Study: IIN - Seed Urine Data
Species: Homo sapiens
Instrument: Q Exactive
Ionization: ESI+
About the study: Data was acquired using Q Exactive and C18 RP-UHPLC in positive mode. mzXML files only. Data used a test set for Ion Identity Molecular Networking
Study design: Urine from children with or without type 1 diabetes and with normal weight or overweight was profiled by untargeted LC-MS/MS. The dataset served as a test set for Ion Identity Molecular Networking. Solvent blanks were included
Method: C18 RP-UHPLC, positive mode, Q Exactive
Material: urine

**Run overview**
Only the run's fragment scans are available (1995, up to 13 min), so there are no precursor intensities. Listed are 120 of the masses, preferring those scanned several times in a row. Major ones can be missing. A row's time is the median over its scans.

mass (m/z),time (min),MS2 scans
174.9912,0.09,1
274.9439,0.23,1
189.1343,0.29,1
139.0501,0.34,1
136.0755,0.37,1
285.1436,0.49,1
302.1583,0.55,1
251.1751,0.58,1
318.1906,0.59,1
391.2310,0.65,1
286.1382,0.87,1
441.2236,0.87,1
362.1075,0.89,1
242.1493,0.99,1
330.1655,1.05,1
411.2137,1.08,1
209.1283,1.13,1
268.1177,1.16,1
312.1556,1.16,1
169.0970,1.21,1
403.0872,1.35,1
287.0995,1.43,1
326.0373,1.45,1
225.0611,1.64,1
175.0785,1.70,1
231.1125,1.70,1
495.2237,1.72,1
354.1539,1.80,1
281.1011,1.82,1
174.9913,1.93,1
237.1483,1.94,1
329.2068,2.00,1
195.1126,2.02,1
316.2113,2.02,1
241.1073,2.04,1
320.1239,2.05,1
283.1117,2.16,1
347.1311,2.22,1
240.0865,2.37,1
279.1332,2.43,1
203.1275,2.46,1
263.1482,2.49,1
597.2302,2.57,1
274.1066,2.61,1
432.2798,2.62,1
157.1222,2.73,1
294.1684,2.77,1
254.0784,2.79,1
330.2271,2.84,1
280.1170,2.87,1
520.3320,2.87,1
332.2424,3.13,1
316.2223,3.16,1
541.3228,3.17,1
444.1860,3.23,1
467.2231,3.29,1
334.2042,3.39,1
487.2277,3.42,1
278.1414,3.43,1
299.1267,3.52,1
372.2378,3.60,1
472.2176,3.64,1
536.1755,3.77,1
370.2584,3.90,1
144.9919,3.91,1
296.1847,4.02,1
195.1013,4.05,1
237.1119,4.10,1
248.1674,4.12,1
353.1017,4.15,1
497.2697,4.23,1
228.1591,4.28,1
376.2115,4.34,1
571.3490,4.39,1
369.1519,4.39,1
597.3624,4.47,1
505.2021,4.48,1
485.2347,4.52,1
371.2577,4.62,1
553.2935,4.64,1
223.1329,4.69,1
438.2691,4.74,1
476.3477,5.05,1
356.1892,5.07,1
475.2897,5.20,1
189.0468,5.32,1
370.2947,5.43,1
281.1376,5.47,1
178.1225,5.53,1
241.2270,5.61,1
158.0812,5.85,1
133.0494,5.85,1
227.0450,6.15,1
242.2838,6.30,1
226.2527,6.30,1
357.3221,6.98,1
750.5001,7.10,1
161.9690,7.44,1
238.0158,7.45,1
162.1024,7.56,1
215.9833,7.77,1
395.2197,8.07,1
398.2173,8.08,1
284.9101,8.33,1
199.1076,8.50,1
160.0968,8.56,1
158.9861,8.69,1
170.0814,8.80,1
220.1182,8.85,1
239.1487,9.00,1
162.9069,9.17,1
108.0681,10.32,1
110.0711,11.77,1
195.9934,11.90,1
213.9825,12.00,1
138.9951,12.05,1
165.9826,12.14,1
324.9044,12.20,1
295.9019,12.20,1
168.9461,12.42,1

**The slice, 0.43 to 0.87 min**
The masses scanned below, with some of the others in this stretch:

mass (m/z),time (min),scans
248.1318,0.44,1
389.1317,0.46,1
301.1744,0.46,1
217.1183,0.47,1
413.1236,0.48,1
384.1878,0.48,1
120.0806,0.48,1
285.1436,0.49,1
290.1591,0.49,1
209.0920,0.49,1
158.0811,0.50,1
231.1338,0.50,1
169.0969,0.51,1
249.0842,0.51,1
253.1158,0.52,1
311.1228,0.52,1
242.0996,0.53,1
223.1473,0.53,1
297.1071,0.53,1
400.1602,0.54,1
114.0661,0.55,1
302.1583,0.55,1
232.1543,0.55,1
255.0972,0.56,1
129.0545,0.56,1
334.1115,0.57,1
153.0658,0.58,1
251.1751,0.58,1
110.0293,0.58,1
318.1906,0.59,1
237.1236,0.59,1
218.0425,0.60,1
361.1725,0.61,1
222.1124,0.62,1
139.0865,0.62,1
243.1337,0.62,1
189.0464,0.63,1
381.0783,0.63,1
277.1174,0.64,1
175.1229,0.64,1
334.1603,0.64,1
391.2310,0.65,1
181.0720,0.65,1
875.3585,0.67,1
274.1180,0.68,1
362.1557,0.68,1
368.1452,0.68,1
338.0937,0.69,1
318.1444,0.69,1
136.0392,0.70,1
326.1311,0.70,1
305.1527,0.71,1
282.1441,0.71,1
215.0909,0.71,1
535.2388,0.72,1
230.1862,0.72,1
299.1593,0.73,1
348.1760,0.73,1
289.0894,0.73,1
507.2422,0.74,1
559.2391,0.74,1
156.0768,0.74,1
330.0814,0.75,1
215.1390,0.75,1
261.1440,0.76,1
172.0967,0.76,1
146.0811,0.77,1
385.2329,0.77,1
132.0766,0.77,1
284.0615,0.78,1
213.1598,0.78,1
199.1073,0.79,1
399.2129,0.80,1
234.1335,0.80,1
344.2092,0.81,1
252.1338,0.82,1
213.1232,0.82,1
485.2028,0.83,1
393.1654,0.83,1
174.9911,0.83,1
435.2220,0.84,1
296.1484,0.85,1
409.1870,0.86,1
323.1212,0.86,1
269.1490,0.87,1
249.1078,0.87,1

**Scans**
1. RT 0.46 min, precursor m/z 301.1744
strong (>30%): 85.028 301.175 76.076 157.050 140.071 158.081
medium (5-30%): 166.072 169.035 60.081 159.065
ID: Best ion formula, uncertain: C14H25N2O5+. (p = 0.76).
Annotated peaks: 60.081 C3H10N+ | 76.076 C3H10NO+ | 85.028 C4H5O2+ | 140.071 C7H10NO2+ loss of C7H15NO3 | 157.050 C7H9O4+ loss of C7H16N2O | 158.081 C7H12NO3+ loss of C7H13NO2 | 159.065 C7H11O4+ loss of C7H14N2O | 301.175 precursor

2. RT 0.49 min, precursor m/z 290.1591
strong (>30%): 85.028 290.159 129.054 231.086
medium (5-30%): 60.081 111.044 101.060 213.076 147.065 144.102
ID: A weak lead: CAR 6:1;O2, C13H23NO6, [M+H]+. (p = 0.74).
Annotated peaks: 60.081 C3H10N+ | 85.028 C4H5O2+ | 101.060 C5H9O2+ loss of C8H15NO4 | 111.044 C6H7O2+ loss of C7H17NO4 | 129.054 C6H9O3+ loss of C7H15NO3 | 144.102 C7H14NO2+ loss of C6H10O4 | 147.065 C6H11O4+ loss of C7H13NO2 | 213.076 C10H13O5+ | 231.086 C10H15O6+ loss of C3H9N | 290.159 precursor

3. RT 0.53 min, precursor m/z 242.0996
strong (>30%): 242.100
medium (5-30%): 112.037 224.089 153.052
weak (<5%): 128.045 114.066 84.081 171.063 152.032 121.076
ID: Likely pantothenic acid, CC(C)(CO)C(O)C(=O)NCCC(=O)O or a close isomer (C9H17NO5, [M+Na]+). (p = 0.73).
Chance of each structure for C9H17NO5 [M+Na]+: pantothenic acid, CC(C)(CO)C(O)C(=O)NCCC(=O)O (0.41) | something else (0.59)
Annotated peaks: 84.081 C5H10N+ loss of C4H7NaO5 | 112.037 C3H7NNaO2+ loss of C6H10O3 | 152.032 C5H7NNaO3+ loss of C4H10O2 | 153.052 C6H10NaO3+ loss of C3H7NO2 | 171.063 C6H12NaO4+ loss of C3H5NO | 224.089 C9H15NNaO4+ loss of H2O | 242.100 precursor

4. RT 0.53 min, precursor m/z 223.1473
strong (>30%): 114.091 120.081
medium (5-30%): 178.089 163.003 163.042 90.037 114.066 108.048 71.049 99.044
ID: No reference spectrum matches. Ranked ion formulas (unconfirmed): C9H23N2O2S+, score 0.25. Losses from the precursor: C2H7N to 178.089.

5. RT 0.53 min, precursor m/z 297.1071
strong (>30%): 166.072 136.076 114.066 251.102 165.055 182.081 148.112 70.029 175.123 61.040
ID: Best ion formula, uncertain: C13H17N2O6+. (p = 0.58). Class: Carboxylic acids and derivatives.
Chance of each structure for C13H16N2O6 [M+H]+: Aspartyltyrosine, NC(CC(=O)O)C(=O)NC(Cc1ccc(O)cc1)C(=O)O (0.38) | NC(CC(=O)NC(Cc1ccc(O)cc1)C(=O)O)C(=O)O (0.06) | something else (0.56)
Annotated peaks: 70.029 C3H4NO+ | 136.076 C8H10NO+ loss of C5H7NO5 | 148.112 C10H14N+ loss of C3H3NO6 | 165.055 C9H9O3+ loss of C4H8N2O3 | 175.123 C11H15N2+ loss of C2H2O6 | 182.081 C9H12NO3+ loss of C4H5NO3 | 251.102 C12H15N2O4+ loss of CH2O2

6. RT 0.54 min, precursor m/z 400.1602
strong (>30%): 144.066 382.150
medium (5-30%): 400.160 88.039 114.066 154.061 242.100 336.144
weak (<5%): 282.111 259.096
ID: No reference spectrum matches. Ranked ion formulas (unconfirmed): C19H22N5O5+, score 0.21. Losses from the precursor: H2O to 382.150. By mass alone: 154.061 C6H8N3O2+, 144.066 C6H10NO3+, 114.066 C4H8N3O+, 88.039 C3H6NO2+.

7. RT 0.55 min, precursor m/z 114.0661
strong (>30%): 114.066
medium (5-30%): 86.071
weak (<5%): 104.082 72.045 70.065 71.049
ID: [M+H]+ of C4H7N3O, probably Creatinine, CN1CC(=O)NC1=N. (p = 0.71).
Chance of each structure: Creatinine, CN1CC(=O)NC1=N as [M+H]+ (0.71) | Creatine, CN(CC(=O)O)C(=N)N as [M+H-H2O]+ (0.05) | something else (0.24)
Annotated peaks: 72.045 C3H6NO+ loss of CH2N2 | 86.071 C3H8N3+ loss of CO | 114.066 precursor

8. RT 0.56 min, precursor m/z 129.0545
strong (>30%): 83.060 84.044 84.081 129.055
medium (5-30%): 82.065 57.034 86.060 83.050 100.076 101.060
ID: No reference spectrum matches. No confident formula. Losses from the precursor: CO to 101.060, CH2O2 to 83.050. By mass alone: 101.060 C5H9O2+, 84.044 C4H6NO+, 83.060 C4H7N2+, 83.050 C5H7O+, 57.034 C3H5O+. Commonly read as 84.044 (glutamate or glutamine fragment), though other structures fit.

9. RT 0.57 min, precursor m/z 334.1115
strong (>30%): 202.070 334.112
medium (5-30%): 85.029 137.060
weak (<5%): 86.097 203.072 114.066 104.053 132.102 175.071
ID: Ion C12H17N5NaO5+, likely [M+Na]+ of C12H17N5O5; structure open. (p = 0.74).
Chance of each structure for C12H17N5O5 [M+Na]+: N2,N2-Dimethylguanosine, CN(C)c1nc2c(ncn2C2OC(CO)C(O)C2O)c(=O)[nH]1 (0.23) | something else (0.77)
Annotated peaks: 85.029 C4H5O2+ | 86.097 C5H12N+ | 114.066 C4H8N3O+ | 137.060 C8H9O2+ loss of C4H8N5NaO3 | 202.070 C7H9N5NaO+ loss of C5H8O4 | 334.112 precursor

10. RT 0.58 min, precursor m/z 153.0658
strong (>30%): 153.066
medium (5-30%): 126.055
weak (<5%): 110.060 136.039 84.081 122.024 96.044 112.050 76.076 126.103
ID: [M+H]+ of C7H8N2O2, probably N1-Methyl-2-pyridone-5-carboxamide, Cn1cc(C(N)=O)ccc1=O. (p = 0.75).
Chance of each structure for C7H8N2O2 [M+H]+: N1-Methyl-2-pyridone-5-carboxamide, Cn1cc(C(N)=O)ccc1=O (0.75) | something else (0.25)
Annotated peaks: 96.044 C5H6NO+ loss of C2H3NO | 110.060 C6H8NO+ loss of HNCO | 122.024 C6H4NO2+ loss of CH5N | 126.055 C6H8NO2+ loss of HCN | 136.039 C7H6NO2+ loss of NH3 | 153.066 precursor

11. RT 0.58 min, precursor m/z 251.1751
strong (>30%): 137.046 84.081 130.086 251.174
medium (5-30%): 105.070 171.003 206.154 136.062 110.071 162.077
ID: Ion C14H23N2O2+, likely [M+H]+ of C14H22N2O2; structure open. (p = 0.87).
Chance of each structure for C14H22N2O2 [M+H]+: NC(CCCCNCCc1ccccc1)C(=O)O (0.21) | 6-amino-2-(2-phenylethylamino)hexanoic acid, NCCCCC(NCCc1ccccc1)C(=O)O (0.19) | something else (0.60)
Annotated peaks: 84.081 C5H10N+ loss of C9H13NO2 | 105.070 C8H9+ loss of C6H14N2O2 | 130.086 C6H12NO2+ loss of C8H11N | 206.154 C13H20NO+ loss of CH3NO | 251.174 precursor

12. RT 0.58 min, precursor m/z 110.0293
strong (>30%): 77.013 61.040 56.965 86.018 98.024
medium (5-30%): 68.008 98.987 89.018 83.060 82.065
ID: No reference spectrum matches. No confident formula.

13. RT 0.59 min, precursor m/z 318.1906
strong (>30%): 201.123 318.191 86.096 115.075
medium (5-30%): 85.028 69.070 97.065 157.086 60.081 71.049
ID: Ion C15H28NO6+, likely [M+H]+ of C15H27NO6; structure open. (p = 0.85).
Annotated peaks: 60.081 C3H10N+ | 69.070 C5H9+ | 71.049 C4H7O+ | 85.028 C4H5O2+ | 86.096 C5H12N+ | 97.065 C6H9O+ | 115.075 C6H11O2+ | 157.086 C8H13O3+ loss of C7H15NO3 | 318.191 precursor

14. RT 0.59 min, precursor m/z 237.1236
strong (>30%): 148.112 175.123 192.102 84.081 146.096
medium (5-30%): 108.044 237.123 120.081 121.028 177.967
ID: The ion is C12H17N2O3+. (p = 1.00).
Chance of each structure for C12H18N2O4 [M+H-H2O]+: pyrraline, NC(CCCCn1c(C=O)ccc1CO)C(=O)O (0.25) | something else (0.75)
Annotated peaks: 84.081 C5H10N+ loss of C7H7NO3 | 108.044 C6H6NO+ loss of C6H11NO2 | 120.081 C8H10N+ loss of C4H7NO3 | 121.028 C7H5O2+ loss of C5H12N2O | 146.096 C10H12N+ loss of C2H5NO3 | 148.112 C10H14N+ loss of C2H3NO3 | 175.123 C11H15N2+ loss of CH2O3 | 192.102 C11H14NO2+ loss of CH3NO | 237.123 precursor

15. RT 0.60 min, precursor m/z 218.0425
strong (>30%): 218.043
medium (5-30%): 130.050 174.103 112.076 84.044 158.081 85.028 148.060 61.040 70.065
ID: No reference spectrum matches. No confident formula. By mass alone: 130.050 C5H8NO3+, 85.028 C4H5O2+, 84.044 C4H6NO+. Commonly read as 84.044 (glutamate or glutamine fragment), though other structures fit.

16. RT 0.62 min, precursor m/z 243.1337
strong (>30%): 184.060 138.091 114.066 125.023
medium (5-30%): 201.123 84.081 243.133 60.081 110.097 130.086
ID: Ion C11H19N2O4+, likely [M+H]+ of C11H18N2O4; structure open. (p = 0.77). Class: Carboxylic acids and derivatives.
Chance of each structure for C11H18N2O4 [M+H]+: Naepl, CC(=O)NC(CCCCNC=CC=O)C(=O)O (0.43) | something else (0.57)
Annotated peaks: 60.081 C3H10N+ loss of C8H9NO4 | 84.081 C5H10N+ loss of C6H9NO4 | 110.097 C7H12N+ loss of C4H7NO4 | 125.023 C6H5O3+ loss of C5H14N2O | 130.086 C6H12NO2+ loss of C5H7NO2 | 138.091 C8H12NO+ loss of C3H7NO3 | 184.060 C8H10NO4+ loss of C3H9N | 201.123 C9H17N2O3+ loss of C2H2O | 243.133 precursor

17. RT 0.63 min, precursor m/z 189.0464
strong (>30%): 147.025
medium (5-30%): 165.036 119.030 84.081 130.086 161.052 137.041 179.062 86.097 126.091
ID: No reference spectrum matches. No confident formula. Losses from the precursor: CO to 161.052.

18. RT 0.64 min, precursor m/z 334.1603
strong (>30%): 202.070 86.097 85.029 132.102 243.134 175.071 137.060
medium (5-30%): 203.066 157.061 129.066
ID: Ion C13H24N3O7+, likely [M+H]+ of C13H23N3O7; structure open. (p = 0.96).
Annotated peaks: 85.029 C4H5O2+ | 86.097 C5H12N+ | 129.066 C5H9N2O2+ | 132.102 C6H14NO2+ | 137.060 C8H9O2+ loss of C5H15N3O5 | 157.061 C6H9N2O3+ loss of C7H15NO4 | 175.071 C6H11N2O4+ loss of C7H13NO3 | 203.066 C7H11N2O5+ loss of C6H13NO2 | 243.134 C11H19N2O4+ loss of C2H5NO3

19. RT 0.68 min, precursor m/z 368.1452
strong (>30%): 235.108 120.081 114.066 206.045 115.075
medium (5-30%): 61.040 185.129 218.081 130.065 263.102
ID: Ion C16H22N3O7+, likely [M+H]+ of C16H21N3O7; structure open. (p = 0.98).
Chance of each structure for C16H21N3O7 [M+H]+: Asp-Phe-Ser, NC(CC(=O)O)C(=O)NC(Cc1ccccc1)C(=O)NC(CO)C(=O)O (0.49) | Phe-Asp-Ser, NC(Cc1ccccc1)C(=O)NC(CC(=O)O)C(=O)NC(CO)C(=O)O (0.04) | something else (0.47)
Annotated peaks: 114.066 C4H8N3O+ | 115.075 C6H11O2+ | 120.081 C8H10N+ | 130.065 C9H8N+ | 185.129 C9H17N2O2+ loss of C7H5NO5 | 206.045 C10H8NO4+ loss of C6H14N2O3 | 218.081 C12H12NO3+ loss of C4H10N2O4 | 235.108 C12H15N2O3+ loss of C4H7NO4 | 263.102 C13H15N2O4+ loss of C3H7NO3

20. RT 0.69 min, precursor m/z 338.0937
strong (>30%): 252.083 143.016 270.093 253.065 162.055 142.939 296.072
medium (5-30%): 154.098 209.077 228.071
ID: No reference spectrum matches. No confident formula. By mass alone: 154.098 C7H12N3O+.

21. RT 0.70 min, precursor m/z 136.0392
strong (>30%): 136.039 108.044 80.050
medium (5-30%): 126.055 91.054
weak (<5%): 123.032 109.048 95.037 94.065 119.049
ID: The ion is C7H6NO2+. (p = 1.00).
Annotated peaks: 80.050 C5H6N+ loss of C2O2 | 108.044 C6H6NO+ loss of CO | 136.039 precursor

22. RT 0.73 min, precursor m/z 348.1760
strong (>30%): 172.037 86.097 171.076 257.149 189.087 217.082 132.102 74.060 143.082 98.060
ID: Ion C14H26N3O7+, likely [M+H]+ of C14H25N3O7; structure open. (p = 0.95).
Annotated peaks: 74.060 C3H8NO+ | 86.097 C5H12N+ | 98.060 C5H8NO+ | 132.102 C6H14NO2+ | 143.082 C6H11N2O2+ | 171.076 C7H11N2O3+ loss of C7H15NO4 | 172.037 C7H8O5+• | 189.087 C7H13N2O4+ loss of C7H13NO3 | 217.082 C8H13N2O5+ loss of C6H13NO2 | 257.149 C12H21N2O4+ loss of C2H5NO3

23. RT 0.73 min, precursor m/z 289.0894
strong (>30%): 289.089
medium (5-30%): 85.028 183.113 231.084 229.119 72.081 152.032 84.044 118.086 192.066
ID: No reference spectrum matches. No confident formula. By mass alone: 118.086 C5H12NO2+, 85.028 C4H5O2+, 84.044 C4H6NO+, 72.081 C4H10N+. Commonly read as 84.044 (glutamate or glutamine fragment), though other structures fit.

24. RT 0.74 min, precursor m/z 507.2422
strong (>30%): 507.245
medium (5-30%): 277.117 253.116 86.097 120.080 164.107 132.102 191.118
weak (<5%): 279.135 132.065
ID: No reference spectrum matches. No confident formula. By mass alone: 164.107 C10H14NO+, 132.102 C6H14NO2+, 132.065 C5H10NO3+, 120.080 C8H10N+, 86.097 C5H12N+. Commonly read as 120.080 (phenylalanine immonium), 86.097 (leucine or isoleucine immonium), though other structures fit.

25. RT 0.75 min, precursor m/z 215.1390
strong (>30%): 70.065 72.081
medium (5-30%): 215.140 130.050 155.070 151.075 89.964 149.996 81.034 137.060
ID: The ion is C10H19N2O3+. (p = 1.00). Class: Carboxylic acids and derivatives.
Annotated peaks: 70.065 C4H8N+ loss of C6H11NO3 | 72.081 C4H10N+ loss of C6H9NO3 | 81.034 C5H5O+ loss of C5H14N2O2 | 130.050 C5H8NO3+ loss of C5H11N | 137.060 C8H9O2+ | 151.075 C9H11O2+ | 155.070 C8H11O3+ loss of C2H8N2 | 215.140 precursor

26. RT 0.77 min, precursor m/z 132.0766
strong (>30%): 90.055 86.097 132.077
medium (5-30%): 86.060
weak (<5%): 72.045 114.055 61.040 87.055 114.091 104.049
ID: Creatine, CN(CC(=O)O)C(=N)N or a close isomer (C4H9N3O2, [M+H]+). (p = 0.91). Class: Carboxylic acids and derivatives.
Chance of each structure for C4H9N3O2 [M+H]+: Creatine, CN(CC(=O)O)C(=N)N (0.47) | something else (0.53)
Annotated peaks: 72.045 C3H6NO+ loss of CH4N2O | 90.055 C3H8NO2+ loss of CH2N2 | 132.077 precursor

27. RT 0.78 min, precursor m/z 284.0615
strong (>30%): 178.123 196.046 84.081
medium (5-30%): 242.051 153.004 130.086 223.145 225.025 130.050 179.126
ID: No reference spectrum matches. No confident formula. Losses from the precursor: C2H2O to 242.051.

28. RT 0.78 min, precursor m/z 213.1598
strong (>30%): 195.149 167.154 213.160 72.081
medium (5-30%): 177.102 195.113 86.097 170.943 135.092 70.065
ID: The ion is C11H21N2O2+. (p = 1.00).
Annotated peaks: 70.065 C4H8N+ loss of C7H13NO2 | 72.081 C4H10N+ loss of C7H11NO2 | 86.097 C5H12N+ loss of C6H9NO2 | 135.092 C8H11N2+ | 167.154 C10H19N2+ loss of CH2O2 | 195.149 C11H19N2O+ loss of H2O | 213.160 precursor

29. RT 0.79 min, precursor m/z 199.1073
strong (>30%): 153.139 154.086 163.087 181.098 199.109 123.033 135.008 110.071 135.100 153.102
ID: The ion is C9H15N2O3+. (p = 0.90).
Annotated peaks: 153.102 C8H13N2O+ loss of CH2O2 | 154.086 C8H12NO2+ loss of CH3NO | 163.087 C9H11N2O+ loss of 2 H2O | 181.098 C9H13N2O2+ loss of H2O | 199.109 precursor

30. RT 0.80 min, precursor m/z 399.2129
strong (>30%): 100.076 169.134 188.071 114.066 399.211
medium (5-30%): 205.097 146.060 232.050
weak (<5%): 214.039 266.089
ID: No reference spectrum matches. No confident formula. By mass alone: 169.134 C9H17N2O+, 114.066 C4H8N3O+, 100.076 C5H10NO+.

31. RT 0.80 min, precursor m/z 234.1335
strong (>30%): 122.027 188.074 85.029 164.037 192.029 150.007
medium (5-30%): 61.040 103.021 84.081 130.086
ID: The ion is C10H20NO5+. A better scan would help confirm this. Much of the strong signal is not assigned to this ion.

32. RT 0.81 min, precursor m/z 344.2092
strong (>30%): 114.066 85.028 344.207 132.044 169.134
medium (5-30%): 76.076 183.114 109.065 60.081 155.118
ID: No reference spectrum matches. No confident formula. By mass alone: 169.134 C9H17N2O+, 155.118 C8H15N2O+, 114.066 C4H8N3O+, 109.065 C7H9O+, 85.028 C4H5O2+, 76.076 C3H10NO+, 60.081 C3H10N+. Commonly read as 85.028 (the acylcarnitine marker), though other structures fit.

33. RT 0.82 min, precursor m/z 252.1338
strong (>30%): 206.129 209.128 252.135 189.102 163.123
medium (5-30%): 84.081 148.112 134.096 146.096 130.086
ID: Ion C12H18N3O3+, likely [M+H]+ of C12H17N3O3; structure open. (p = 0.95). Class: Carboxylic acids and derivatives.
Annotated peaks: 84.081 C5H10N+ loss of C7H8N2O3 | 130.086 C6H12NO2+ loss of C6H6N2O | 134.096 C9H12N+ loss of C3H6N2O3 | 146.096 C10H12N+ loss of C2H6N2O3 | 148.112 C10H14N+ loss of C2H4N2O3 | 163.123 C10H15N2+ loss of C2H3NO3 | 189.102 C11H13N2O+ loss of CH5NO2 | 206.129 C11H16N3O+ loss of CH2O2 | 209.128 C11H17N2O2+ loss of HNCO | 252.135 precursor

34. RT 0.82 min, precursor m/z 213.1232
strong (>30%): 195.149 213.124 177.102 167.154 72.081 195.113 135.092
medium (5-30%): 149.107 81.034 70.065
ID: Ion C10H17N2O3+, likely [M+H]+ of C10H16N2O3; structure open. (p = 0.80). Class: Diazines.
Annotated peaks: 70.065 C4H8N+ loss of C6H9NO3 | 72.081 C4H10N+ loss of C6H7NO3 | 81.034 C5H5O+ loss of C5H12N2O2 | 135.092 C8H11N2+ loss of C2H6O3 | 149.107 C9H13N2+ loss of CH2O2 + H2O | 177.102 C10H13N2O+ loss of 2 H2O | 195.113 C10H15N2O2+ loss of H2O | 213.124 precursor

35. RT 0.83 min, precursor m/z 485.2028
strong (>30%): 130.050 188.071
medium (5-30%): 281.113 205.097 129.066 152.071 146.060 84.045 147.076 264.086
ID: Ion C24H29N4O7+, likely [M+H]+ of C24H28N4O7; structure open. (p = 0.75). Class: Carboxylic acids and derivatives.
Annotated peaks: 84.045 C4H6NO+ | 129.066 C5H9N2O2+ | 130.050 C5H8NO3+ | 146.060 C9H8NO+ | 147.076 C5H11N2O3+ | 152.071 C8H10NO2+ | 188.071 C11H10NO2+ | 205.097 C11H13N2O2+ | 264.086 C13H14NO5+ | 281.113 C13H17N2O5+

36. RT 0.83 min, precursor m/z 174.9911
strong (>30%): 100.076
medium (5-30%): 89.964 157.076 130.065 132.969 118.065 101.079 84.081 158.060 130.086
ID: Reads as inorganic or metal-containing ion. A better scan would help confirm this. (p = 0.78)

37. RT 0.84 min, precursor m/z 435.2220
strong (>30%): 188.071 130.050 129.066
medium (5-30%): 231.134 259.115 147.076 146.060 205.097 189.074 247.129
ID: Best ion formula, uncertain: C21H31N4O6+. (p = 0.51).
Annotated peaks: 129.066 C5H9N2O2+ | 130.050 C5H8NO3+ | 146.060 C9H8NO+ | 147.076 C5H11N2O3+ | 188.071 C11H10NO2+ | 205.097 C11H13N2O2+ | 231.134 C10H19N2O4+ | 247.129 C10H19N2O5+ loss of C11H12N2O | 259.115 C10H17N3O5+•

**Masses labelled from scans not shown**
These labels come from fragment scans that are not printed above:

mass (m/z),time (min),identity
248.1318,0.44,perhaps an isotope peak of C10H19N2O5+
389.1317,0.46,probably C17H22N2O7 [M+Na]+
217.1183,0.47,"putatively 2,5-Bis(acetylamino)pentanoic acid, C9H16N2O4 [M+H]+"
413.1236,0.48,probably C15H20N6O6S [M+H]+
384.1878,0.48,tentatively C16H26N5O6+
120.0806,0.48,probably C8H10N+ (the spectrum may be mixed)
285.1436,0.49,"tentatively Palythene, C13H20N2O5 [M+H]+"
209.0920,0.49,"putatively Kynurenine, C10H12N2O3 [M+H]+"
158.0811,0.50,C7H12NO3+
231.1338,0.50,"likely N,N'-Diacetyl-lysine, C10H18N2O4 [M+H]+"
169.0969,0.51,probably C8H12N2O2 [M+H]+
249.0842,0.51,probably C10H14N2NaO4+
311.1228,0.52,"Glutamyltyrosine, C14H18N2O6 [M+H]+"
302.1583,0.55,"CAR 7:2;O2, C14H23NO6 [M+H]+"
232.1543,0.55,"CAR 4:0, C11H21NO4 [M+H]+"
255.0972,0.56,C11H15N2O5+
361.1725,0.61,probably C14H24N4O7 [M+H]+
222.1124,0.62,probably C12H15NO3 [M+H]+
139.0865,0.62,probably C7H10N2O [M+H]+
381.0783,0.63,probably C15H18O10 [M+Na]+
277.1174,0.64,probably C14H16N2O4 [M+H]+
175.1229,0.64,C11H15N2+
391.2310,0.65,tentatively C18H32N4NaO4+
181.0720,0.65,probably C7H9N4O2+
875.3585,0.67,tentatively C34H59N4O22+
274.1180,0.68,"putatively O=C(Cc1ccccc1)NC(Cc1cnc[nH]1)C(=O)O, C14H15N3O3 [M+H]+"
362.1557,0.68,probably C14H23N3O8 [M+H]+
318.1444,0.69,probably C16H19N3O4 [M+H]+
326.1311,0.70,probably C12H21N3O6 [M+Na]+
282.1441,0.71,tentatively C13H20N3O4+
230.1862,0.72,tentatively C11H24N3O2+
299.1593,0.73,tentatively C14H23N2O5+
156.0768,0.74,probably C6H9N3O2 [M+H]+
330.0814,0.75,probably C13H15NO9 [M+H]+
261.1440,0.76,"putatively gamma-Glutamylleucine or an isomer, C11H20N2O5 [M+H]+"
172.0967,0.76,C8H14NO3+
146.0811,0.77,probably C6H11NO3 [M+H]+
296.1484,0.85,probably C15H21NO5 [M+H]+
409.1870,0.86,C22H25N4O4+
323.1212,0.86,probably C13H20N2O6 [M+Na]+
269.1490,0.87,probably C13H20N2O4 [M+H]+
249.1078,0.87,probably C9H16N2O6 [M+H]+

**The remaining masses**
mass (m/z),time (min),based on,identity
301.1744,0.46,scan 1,tentatively C14H25N2O5+
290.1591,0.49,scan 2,"tentatively CAR 6:1;O2, C13H23NO6 [M+H]+"
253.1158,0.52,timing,"probably [M+Na]+ of the molecule that gives 231.1338 (likely N,N'-Diacetyl-lysine)"
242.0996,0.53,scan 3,"likely pantothenic acid or an isomer, C9H17NO5 [M+Na]+"
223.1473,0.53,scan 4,unassigned
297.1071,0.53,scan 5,tentatively C13H17N2O6+
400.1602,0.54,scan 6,unassigned
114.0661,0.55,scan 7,"likely Creatinine, C4H7N3O [M+H]+"
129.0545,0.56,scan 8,unassigned
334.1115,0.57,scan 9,probably C12H17N5O5 [M+Na]+
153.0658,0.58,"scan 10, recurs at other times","likely N1-Methyl-2-pyridone-5-carboxamide, C7H8N2O2 [M+H]+ (perhaps background, or a peak's tail)"
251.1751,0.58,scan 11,probably C14H22N2O2 [M+H]+
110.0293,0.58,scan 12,unassigned
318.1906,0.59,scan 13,probably C15H27NO6 [M+H]+
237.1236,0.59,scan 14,C12H17N2O3+
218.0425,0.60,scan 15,unassigned
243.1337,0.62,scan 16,probably C11H18N2O4 [M+H]+
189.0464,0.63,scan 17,unassigned
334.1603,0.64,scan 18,probably C13H23N3O7 [M+H]+
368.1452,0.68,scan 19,probably C16H21N3O7 [M+H]+
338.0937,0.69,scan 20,unassigned
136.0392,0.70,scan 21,C7H6NO2+
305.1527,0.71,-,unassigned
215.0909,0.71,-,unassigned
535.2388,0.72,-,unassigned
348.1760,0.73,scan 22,probably C14H25N3O7 [M+H]+
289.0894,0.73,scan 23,unassigned
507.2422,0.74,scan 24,unassigned
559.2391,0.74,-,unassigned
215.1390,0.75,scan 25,C10H19N2O3+
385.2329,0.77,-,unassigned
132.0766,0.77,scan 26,"Creatine or an isomer, C4H9N3O2 [M+H]+"
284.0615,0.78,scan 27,unassigned
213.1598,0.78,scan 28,C11H21N2O2+
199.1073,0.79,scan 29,C9H15N2O3+
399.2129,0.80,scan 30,unassigned
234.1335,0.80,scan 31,probably C10H20NO5+ (the spectrum may be mixed)
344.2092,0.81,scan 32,unassigned
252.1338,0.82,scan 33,probably C12H17N3O3 [M+H]+
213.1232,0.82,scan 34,probably C10H16N2O3 [M+H]+
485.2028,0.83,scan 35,probably C24H28N4O7 [M+H]+
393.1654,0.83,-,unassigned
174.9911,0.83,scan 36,probably an inorganic or metal-containing ion
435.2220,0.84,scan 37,tentatively C21H31N4O6+

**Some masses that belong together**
- At 0.50 min, 2 masses probably come from one molecule, likely N,N'-Diacetyl-lysine (C10H18N2O4): 231.1338 [M+H]+ and 253.1158 [M+Na]+.